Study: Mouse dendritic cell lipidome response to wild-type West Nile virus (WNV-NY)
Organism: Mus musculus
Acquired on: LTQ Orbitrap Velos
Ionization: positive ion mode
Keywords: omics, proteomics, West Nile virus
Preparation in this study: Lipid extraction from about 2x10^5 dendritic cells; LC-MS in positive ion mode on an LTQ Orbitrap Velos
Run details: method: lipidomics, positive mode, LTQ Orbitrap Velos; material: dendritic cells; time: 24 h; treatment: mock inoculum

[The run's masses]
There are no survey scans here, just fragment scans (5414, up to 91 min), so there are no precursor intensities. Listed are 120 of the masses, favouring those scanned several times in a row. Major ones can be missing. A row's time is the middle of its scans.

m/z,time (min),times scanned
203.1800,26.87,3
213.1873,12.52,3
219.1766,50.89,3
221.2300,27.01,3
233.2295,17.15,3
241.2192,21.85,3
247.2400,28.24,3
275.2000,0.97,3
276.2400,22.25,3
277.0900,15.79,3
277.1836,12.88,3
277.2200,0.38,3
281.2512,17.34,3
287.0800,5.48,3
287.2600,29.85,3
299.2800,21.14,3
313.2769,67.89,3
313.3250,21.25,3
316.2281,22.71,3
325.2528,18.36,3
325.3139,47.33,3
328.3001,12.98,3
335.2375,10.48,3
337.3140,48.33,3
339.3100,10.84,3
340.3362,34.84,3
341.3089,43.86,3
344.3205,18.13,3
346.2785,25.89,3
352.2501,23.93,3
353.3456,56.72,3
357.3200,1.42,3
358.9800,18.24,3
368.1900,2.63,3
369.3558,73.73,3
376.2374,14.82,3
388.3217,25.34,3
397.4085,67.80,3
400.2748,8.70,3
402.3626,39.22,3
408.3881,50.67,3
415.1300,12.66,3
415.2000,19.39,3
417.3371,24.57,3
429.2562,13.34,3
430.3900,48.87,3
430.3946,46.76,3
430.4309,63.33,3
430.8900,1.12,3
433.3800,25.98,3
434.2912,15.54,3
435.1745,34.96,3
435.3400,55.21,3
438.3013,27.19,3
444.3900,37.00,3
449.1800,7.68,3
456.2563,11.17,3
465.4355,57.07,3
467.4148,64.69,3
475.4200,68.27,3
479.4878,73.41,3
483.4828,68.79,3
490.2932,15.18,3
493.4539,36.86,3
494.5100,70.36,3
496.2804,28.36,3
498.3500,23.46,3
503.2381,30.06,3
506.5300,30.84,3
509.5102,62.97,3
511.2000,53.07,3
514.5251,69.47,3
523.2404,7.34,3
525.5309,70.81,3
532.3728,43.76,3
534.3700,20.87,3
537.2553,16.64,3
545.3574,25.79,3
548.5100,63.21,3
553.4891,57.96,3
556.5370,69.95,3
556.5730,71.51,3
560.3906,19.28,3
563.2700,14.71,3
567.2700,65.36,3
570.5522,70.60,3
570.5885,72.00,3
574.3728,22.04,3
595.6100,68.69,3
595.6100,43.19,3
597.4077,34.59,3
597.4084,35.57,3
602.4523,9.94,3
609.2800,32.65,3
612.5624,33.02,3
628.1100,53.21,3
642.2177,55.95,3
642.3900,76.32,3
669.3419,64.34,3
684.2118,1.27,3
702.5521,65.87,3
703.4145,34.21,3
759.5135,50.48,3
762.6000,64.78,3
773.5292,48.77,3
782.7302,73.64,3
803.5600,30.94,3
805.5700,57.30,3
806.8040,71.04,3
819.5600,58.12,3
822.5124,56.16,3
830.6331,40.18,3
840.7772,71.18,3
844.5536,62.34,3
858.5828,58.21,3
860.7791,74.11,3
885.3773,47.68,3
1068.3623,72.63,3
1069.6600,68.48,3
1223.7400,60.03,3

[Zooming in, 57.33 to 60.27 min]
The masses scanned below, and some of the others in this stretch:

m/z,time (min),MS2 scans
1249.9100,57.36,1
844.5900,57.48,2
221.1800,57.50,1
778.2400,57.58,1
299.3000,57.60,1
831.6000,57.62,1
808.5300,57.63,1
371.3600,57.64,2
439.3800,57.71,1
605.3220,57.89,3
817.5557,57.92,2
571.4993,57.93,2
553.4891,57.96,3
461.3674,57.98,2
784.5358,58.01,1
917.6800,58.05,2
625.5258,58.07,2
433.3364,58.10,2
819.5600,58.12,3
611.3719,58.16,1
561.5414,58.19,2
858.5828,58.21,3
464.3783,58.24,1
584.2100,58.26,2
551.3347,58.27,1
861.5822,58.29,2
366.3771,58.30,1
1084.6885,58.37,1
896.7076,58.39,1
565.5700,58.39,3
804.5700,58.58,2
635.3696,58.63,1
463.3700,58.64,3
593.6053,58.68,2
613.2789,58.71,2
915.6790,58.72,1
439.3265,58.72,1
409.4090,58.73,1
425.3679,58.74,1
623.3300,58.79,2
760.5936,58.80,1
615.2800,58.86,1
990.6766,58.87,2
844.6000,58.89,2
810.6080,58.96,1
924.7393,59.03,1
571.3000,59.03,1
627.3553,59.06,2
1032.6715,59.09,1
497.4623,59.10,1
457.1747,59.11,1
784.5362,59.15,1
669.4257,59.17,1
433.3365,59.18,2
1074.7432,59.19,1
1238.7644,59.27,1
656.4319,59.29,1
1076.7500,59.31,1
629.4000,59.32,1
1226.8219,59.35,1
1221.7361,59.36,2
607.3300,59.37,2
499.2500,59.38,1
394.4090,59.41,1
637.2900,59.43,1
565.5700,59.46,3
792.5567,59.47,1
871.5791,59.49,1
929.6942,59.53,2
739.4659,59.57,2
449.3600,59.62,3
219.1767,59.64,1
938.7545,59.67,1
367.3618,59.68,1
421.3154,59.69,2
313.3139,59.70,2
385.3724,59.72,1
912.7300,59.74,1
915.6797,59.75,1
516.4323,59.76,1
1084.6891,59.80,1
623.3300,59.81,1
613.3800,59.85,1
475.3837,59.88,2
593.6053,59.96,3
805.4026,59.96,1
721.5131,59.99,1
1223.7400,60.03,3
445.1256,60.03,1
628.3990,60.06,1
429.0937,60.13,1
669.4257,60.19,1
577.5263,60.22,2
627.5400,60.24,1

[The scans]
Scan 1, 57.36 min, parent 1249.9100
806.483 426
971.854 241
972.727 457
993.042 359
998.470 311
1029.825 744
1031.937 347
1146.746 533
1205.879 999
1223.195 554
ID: Ion formula probably C62H117N14O12+.
Peaks: 1205.879: C61H113N12O12+ loss of CH4N2

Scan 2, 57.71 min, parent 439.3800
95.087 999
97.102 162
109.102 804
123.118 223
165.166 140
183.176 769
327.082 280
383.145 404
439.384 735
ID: Ion formula probably C27H51O4+. Likely class: Glycerolipids.
Peaks: 95.087: C7H11+; 97.102: C7H13+; 109.102: C8H13+; 123.118: C9H15+; 165.166: C12H21+; 183.176: C12H23O+; 439.384: C27H51O4+ (precursor)

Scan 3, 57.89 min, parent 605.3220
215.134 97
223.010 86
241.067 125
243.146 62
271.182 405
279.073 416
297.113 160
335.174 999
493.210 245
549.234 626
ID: [M+H]+ of C33H50O6P2, probably Bis (2,4-di-tert-butylphenyl) pentaerythritol diphosphite, CC(C)(C)c1ccc(OP2OCC3(CO2)COP(Oc2ccc(C(C)(C)C)cc2C(C)(C)C)OC3)c(C(C)(C)C)c1. This scan alone may not settle the call.
Structure candidates for C33H50O6P2 [M+H]+, most likely first: Bis (2,4-di-tert-butylphenyl) pentaerythritol diphosphite, CC(C)(C)c1ccc(OP2OCC3(CO2)COP(Oc2ccc(C(C)(C)C)cc2C(C)(C)C)OC3)c(C(C)(C)C)c1 0.73; something else 0.27

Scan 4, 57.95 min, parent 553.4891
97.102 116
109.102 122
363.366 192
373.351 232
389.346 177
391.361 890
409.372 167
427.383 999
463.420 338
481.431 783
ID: Ion formula probably C34H65O5+.
Peaks: 97.102: C7H13+; 109.102: C8H13+; 363.366: C25H47O+; 391.361: C26H47O2+; 409.372: C26H49O3+; 427.383: C26H51O4+; 463.420: C30H55O3+ loss of C4H10O2; 481.431: C30H57O4+ loss of C4H8O

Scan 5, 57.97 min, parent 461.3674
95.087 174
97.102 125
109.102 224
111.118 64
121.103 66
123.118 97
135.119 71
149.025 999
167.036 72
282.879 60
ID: Likely formula C29H48O4 ([M+H]+, ion C29H49O4+).
Structure candidates for C29H48O4 [M+H]+, most likely first: 1-O-decyl 2-O-undecyl benzene-1,2-dicarboxylate, CCCCCCCCCCCOC(=O)c1ccccc1C(=O)OCCCCCCCCCC 0.19; 2-henicosoxycarbonylbenzoic acid, CCCCCCCCCCCCCCCCCCCCCOC(=O)c1ccccc1C(=O)O 0.07; 1-O-decyl 2-O-(9-methyldecyl) benzene-1,2-dicarboxylate, CCCCCCCCCCOC(=O)c1ccccc1C(=O)OCCCCCCCCC(C)C 0.03; something else 0.71
Peaks: 95.087: C7H11+; 97.102: C7H13+; 109.102: C8H13+; 111.118: C8H15+; 121.103: C9H13+; 123.118: C9H15+; 135.119: C10H15+; 149.025: C8H5O3+; 167.036: C8H7O4+

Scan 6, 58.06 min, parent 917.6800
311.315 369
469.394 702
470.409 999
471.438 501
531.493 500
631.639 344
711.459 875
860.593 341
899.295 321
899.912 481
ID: Ion formula probably C53H94N2O8P+.

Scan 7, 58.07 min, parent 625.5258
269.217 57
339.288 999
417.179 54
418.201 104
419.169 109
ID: The ion is C41H69O4+. This scan alone may not settle the call.

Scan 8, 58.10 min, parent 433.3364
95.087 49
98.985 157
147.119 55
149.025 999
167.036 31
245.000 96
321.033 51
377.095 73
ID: Low-mass fragments fit 147.119 C11H15+. Tentative formulas, best first: C27H45O4+, score 0.19. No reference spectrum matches.

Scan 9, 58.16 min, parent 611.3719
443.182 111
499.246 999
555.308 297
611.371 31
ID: Ion formula probably C40H52O3P+.
Structure candidates for C40H51O3P [M+H]+, most likely first: CC(C)(C)c1ccc(OP(Oc2ccc(-c3ccccc3)cc2)Oc2ccc(C(C)(C)C)cc2C(C)(C)C)c(C(C)(C)C)c1 (in silico) 0.10; something else 0.90
Peaks: 443.182: C28H28O3P+; 499.246: C32H36O3P+; 555.308: C36H44O3P+ loss of C4H8; 611.371: C40H52O3P+ (precursor)

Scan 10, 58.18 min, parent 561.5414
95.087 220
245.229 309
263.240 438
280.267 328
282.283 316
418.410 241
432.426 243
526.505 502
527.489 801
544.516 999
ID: Likely formula C36H68N2O2 ([M+H]+, ion C36H69N2O2+).
Peaks: 95.087: C7H11+; 245.229: C18H29+; 263.240: C18H31O+; 280.267: C18H34NO+; 282.283: C18H36NO+; 418.410: C28H52NO+; 432.426: C29H54NO+; 526.505: C36H64NO+ loss of H2O + NH3; 544.516: C36H66NO2+ loss of NH3

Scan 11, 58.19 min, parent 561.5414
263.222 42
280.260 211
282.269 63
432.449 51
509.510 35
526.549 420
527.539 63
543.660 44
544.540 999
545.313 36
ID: Likely formula C36H68N2O2 ([M+H]+, ion C36H69N2O2+). This scan alone may not settle the call.
Peaks: 544.540: C36H68N2O+•

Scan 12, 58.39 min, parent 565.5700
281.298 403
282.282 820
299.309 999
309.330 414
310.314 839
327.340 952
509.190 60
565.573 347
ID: Likely N-[2-(hexadecanoylamino)ethyl]octadecanamide, CCCCCCCCCCCCCCCCCC(=O)NCCNC(=O)CCCCCCCCCCCCCCC or a close isomer (C36H72N2O2, [M+H]+).
Peaks: 281.298: C18H37N2+; 282.282: C18H36NO+; 299.309: C18H39N2O+; 309.330: C20H41N2+; 310.314: C20H40NO+; 327.340: C20H43N2O+; 565.573: C36H73N2O2+ (precursor)

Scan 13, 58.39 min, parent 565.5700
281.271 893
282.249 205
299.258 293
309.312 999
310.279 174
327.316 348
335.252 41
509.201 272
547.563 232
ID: The ion is C36H73N2O2+. This scan alone may not settle the call.

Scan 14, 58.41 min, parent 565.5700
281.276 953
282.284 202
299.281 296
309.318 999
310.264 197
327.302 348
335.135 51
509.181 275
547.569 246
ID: [M+H]+ of C36H72N2O2; a weak lead is N-[2-(hexadecanoylamino)ethyl]octadecanamide, CCCCCCCCCCCCCCCCCC(=O)NCCNC(=O)CCCCCCCCCCCCCCC or something close to it. This scan alone may not settle the call.
Peaks: 309.318: C21H41O+

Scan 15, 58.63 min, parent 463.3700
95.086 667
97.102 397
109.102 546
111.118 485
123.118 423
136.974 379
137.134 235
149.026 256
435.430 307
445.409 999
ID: Low-mass fragments fit 137.134 C10H17+, 123.118 C9H15+, 111.118 C8H15+, 109.102 C8H13+, 97.102 C7H13+, 95.086 C7H11+. No confident formula. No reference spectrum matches.

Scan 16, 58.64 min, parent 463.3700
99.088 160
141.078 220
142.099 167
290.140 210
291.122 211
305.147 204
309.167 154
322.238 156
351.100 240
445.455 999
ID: Low-mass fragments fit 142.099 C6H12N3O+, 141.078 C5H9N4O+. No confident formula. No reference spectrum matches.

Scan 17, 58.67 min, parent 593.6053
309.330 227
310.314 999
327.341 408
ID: Likely CCCCCCCCCCCCCCCCCC(=O)NCCNC(=O)CCCCCCCCCCCCCCCCC or a close isomer (C38H76N2O2, [M+H]+).
Peaks: 309.330: C20H41N2+; 310.314: C20H40NO+; 327.341: C20H43N2O+

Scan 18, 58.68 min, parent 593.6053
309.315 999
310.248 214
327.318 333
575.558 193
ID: The ion is C38H77N2O2+. This scan alone may not settle the call.

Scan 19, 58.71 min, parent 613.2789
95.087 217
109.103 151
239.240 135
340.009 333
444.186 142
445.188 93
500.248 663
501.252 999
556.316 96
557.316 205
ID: Low-mass fragments fit 109.103 C8H13+, 95.087 C7H11+. No confident formula. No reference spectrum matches.

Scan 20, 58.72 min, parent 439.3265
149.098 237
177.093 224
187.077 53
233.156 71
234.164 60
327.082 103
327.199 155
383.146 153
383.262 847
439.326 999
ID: Ion formula probably C29H43O3+.
Structure candidates for C29H42O3 [M+H]+, most likely first: bis(3,5-ditert-butyl-4-hydroxyphenyl)methanone, CC(C)(C)c1cc(C(=O)c2cc(C(C)(C)C)c(O)c(C(C)(C)C)c2)cc(C(C)(C)C)c1O 0.14; (2,4-ditert-butylphenyl) 3,5-ditert-butyl-4-hydroxybenzoate, CC(C)(C)c1ccc(OC(=O)c2cc(C(C)(C)C)c(O)c(C(C)(C)C)c2)c(C(C)(C)C)c1 0.08; bis(2,6-ditert-butyl-4-hydroxyphenyl)methanone, CC(C)(C)c1cc(O)cc(C(C)(C)C)c1C(=O)c1c(C(C)(C)C)cc(O)cc1C(C)(C)C 0.04; something else 0.74
Peaks: 149.098: C10H13O+; 177.093: C11H13O2+; 187.077: C12H11O2+; 233.156: C15H21O2+; 327.199: C21H27O3+; 383.262: C25H35O3+ loss of C4H8; 439.326: C29H43O3+ (precursor)

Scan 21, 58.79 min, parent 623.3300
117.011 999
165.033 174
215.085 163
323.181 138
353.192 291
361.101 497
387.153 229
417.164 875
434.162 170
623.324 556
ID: Tentative formulas, best first: C33H53O7P2+, score 0.21. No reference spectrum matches.

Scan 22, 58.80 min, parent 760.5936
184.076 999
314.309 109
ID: Likely formula C42H82NO8P ([M+H]+, ion C42H83NO8P+).
Peaks: 184.076: C5H15NO4P+; 314.309: C19H40NO2+

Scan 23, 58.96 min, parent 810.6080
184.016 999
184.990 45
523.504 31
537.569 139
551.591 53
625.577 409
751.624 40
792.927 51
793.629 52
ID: Ion formula probably C46H85NO8P+.
Peaks: 537.569: C36H73O2+; 625.577: C39H78O3P+

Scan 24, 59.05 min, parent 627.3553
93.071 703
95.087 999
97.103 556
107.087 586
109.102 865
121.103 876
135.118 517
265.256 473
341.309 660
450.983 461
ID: Low-mass fragments fit 135.118 C10H15+, 121.103 C9H13+, 109.102 C8H13+, 107.087 C8H11+, 97.103 C7H13+, 95.087 C7H11+, 93.071 C7H9+. No confident formula. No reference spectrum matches.

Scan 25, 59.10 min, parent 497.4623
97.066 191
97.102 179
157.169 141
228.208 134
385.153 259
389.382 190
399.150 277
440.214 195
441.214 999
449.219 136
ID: Low-mass fragments fit 97.102 C7H13+, 97.066 C6H9O+. No confident formula. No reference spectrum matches.

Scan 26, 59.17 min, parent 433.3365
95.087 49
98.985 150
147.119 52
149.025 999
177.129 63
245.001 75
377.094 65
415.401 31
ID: Low-mass fragments fit 147.119 C11H15+. Tentative formulas, best first: C27H45O4+, score 0.14. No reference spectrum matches.

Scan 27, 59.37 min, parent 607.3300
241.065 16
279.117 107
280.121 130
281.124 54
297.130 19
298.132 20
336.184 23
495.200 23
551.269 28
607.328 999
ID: Losses from the precursor: C4H8 to 551.269. No confident formula. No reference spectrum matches.

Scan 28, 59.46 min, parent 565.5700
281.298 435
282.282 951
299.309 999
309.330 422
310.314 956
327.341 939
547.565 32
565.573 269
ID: Likely N-[2-(hexadecanoylamino)ethyl]octadecanamide, CCCCCCCCCCCCCCCCCC(=O)NCCNC(=O)CCCCCCCCCCCCCCC or a close isomer (C36H72N2O2, [M+H]+). Likely class: Fatty Acyls.
Peaks: 281.298: C18H37N2+; 282.282: C18H36NO+; 299.309: C18H39N2O+; 309.330: C20H41N2+; 310.314: C20H40NO+; 327.341: C20H43N2O+; 565.573: C36H73N2O2+ (precursor)

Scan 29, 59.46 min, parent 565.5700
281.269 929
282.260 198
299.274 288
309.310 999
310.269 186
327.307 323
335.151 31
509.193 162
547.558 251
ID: The ion is C36H73N2O2+. This scan alone may not settle the call. Much of the strong signal is not assigned to this ion.

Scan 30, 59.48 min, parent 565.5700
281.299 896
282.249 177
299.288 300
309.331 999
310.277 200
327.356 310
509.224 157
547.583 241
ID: Ion formula probably C36H73N2O2+.
Peaks: 281.299: C18H37N2+; 309.331: C20H41N2+; 310.277: C19H36NO2+

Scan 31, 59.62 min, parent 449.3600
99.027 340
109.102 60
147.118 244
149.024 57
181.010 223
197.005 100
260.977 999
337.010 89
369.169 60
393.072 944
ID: Low-mass fragments fit 147.118 C11H15+, 109.102 C8H13+. No confident formula. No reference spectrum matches.

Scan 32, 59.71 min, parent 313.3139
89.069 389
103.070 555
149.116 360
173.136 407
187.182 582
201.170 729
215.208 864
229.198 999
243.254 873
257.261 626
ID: The ion is C20H41O2+. This scan alone may not settle the call. Much of the strong signal is not assigned to this ion.

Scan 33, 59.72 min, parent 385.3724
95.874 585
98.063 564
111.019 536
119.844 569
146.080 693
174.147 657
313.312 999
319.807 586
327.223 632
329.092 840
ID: Ion formula probably C24H49O3+. This scan alone may not settle the call.

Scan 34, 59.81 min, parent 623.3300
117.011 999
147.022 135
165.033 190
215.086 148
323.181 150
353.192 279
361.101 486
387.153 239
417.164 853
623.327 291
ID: Tentative formulas, best first: C33H53O7P2+, score 0.21. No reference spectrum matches.

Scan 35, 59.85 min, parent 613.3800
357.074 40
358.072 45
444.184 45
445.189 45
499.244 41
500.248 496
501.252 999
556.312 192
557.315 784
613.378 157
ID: Tentative formulas, best first: C36H53O8+, score 0.41. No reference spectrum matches.

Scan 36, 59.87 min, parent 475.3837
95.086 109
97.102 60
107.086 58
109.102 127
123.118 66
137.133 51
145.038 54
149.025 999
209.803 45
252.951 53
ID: Likely formula C30H50O4 ([M+H]+, ion C30H51O4+).
Peaks: 95.086: C7H11+; 97.102: C7H13+; 107.086: C8H11+; 109.102: C8H13+; 123.118: C9H15+; 137.133: C10H17+; 149.025: C8H5O3+

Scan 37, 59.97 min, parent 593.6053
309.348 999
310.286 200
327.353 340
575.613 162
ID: The ion is C38H77N2O2+. This scan alone may not settle the call. Much of the strong signal is not assigned to this ion.

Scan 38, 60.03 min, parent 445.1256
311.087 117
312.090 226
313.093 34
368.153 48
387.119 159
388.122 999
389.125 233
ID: Likely metal adduct ion.

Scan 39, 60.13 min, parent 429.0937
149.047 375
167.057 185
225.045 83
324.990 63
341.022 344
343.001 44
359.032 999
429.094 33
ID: Likely siloxane background ion.

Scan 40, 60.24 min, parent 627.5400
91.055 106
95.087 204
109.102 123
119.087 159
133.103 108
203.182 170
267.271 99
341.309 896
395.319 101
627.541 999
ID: Ion formula probably C41H71O4+.
Peaks: 91.055: C7H7+; 95.087: C7H11+; 109.102: C8H13+; 119.087: C9H11+; 133.103: C10H13+; 203.182: C15H23+; 267.271: C18H35O+; 341.309: C21H41O3+; 395.319: C24H43O4+; 627.541: C41H71O4+ (precursor)

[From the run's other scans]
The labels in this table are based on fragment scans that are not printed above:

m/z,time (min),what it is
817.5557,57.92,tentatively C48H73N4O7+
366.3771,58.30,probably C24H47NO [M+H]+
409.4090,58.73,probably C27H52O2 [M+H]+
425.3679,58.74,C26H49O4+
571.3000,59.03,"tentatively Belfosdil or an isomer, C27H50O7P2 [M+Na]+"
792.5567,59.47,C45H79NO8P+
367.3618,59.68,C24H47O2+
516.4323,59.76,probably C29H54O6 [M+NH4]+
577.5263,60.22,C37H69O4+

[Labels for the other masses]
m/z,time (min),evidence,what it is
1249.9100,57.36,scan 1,tentatively C62H117N14O12+
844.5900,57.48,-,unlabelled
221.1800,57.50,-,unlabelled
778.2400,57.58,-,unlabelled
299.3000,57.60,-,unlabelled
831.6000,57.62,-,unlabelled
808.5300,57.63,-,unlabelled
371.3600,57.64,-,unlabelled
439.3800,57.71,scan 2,tentatively C27H51O4+
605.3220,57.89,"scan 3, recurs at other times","likely Bis (2,4-di-tert-butylphenyl) pentaerythritol diphosphite, C33H50O6P2 [M+H]+, usually a lab contaminant (perhaps background, or a peak's tail)"
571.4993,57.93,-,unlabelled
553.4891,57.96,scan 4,tentatively C34H65O5+
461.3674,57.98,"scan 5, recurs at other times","probably C29H48O4 [M+H]+ (perhaps background, or a peak's tail)"
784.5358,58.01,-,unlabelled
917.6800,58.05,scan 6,tentatively C53H94N2O8P+
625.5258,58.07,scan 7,probably C41H69O4+
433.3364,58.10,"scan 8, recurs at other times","unlabelled (perhaps background, or a peak's tail)"
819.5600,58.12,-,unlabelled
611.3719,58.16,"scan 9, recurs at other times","tentatively C40H52O3P+ (perhaps background, or a peak's tail)"
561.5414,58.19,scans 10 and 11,probably C36H68N2O2 [M+H]+
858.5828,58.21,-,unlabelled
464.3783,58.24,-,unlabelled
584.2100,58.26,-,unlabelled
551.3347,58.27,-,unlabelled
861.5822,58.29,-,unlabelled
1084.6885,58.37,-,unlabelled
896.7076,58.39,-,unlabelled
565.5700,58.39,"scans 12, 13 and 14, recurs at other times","likely N-[2-(hexadecanoylamino)ethyl]octadecanamide or an isomer, C36H72N2O2 [M+H]+, usually a lab contaminant (perhaps background, or a peak's tail)"
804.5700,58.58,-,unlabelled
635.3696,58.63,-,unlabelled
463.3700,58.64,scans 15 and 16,unlabelled
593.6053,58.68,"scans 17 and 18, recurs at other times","likely CCCCCCCCCCCCCCCCCC(=O)NCCNC(=O)CCCCCCCCCCCCCCCCC or an isomer, C38H76N2O2 [M+H]+, usually a lab contaminant (perhaps background, or a peak's tail)"
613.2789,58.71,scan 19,unlabelled
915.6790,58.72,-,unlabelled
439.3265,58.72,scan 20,tentatively C29H43O3+
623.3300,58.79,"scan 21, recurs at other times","unlabelled (perhaps background, or a peak's tail)"
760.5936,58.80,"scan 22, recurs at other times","probably C42H82NO8P [M+H]+ (perhaps background, or a peak's tail)"
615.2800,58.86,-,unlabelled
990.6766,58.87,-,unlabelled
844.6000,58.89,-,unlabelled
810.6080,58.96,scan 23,tentatively C46H85NO8P+
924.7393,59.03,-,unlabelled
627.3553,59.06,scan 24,unlabelled
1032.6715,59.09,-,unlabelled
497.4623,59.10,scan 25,unlabelled
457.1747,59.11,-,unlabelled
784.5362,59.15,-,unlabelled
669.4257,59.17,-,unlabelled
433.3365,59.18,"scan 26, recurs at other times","unlabelled (perhaps background, or a peak's tail)"
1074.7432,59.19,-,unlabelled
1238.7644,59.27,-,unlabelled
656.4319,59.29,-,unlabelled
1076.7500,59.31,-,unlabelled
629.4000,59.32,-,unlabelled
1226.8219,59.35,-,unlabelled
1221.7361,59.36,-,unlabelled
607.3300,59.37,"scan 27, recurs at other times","unlabelled (perhaps background, or a peak's tail)"
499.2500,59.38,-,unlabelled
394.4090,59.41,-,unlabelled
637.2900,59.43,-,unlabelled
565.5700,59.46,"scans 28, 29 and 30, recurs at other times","likely N-[2-(hexadecanoylamino)ethyl]octadecanamide or an isomer, C36H72N2O2 [M+H]+, usually a lab contaminant (perhaps background, or a peak's tail)"
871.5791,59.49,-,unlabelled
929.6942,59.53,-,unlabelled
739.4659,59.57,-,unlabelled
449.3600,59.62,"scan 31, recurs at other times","unlabelled (perhaps background, or a peak's tail)"
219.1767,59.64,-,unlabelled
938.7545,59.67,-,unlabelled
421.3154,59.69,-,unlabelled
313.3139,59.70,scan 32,probably C20H41O2+ (the spectrum may be mixed)
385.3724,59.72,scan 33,tentatively C24H49O3+
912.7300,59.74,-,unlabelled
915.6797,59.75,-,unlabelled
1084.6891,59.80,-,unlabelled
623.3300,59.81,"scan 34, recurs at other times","unlabelled (perhaps background, or a peak's tail)"
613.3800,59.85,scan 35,unlabelled
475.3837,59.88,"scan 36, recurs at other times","probably C30H50O4 [M+H]+ (perhaps background, or a peak's tail)"
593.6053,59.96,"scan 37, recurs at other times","probably C38H77N2O2+ (the spectrum may be mixed) (perhaps background, or a peak's tail)"
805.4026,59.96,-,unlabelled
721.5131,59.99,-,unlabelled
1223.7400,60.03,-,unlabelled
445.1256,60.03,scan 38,probably a metal adduct ion
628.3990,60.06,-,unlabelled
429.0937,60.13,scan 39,probably a siloxane background ion
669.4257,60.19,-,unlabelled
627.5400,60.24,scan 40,tentatively C41H71O4+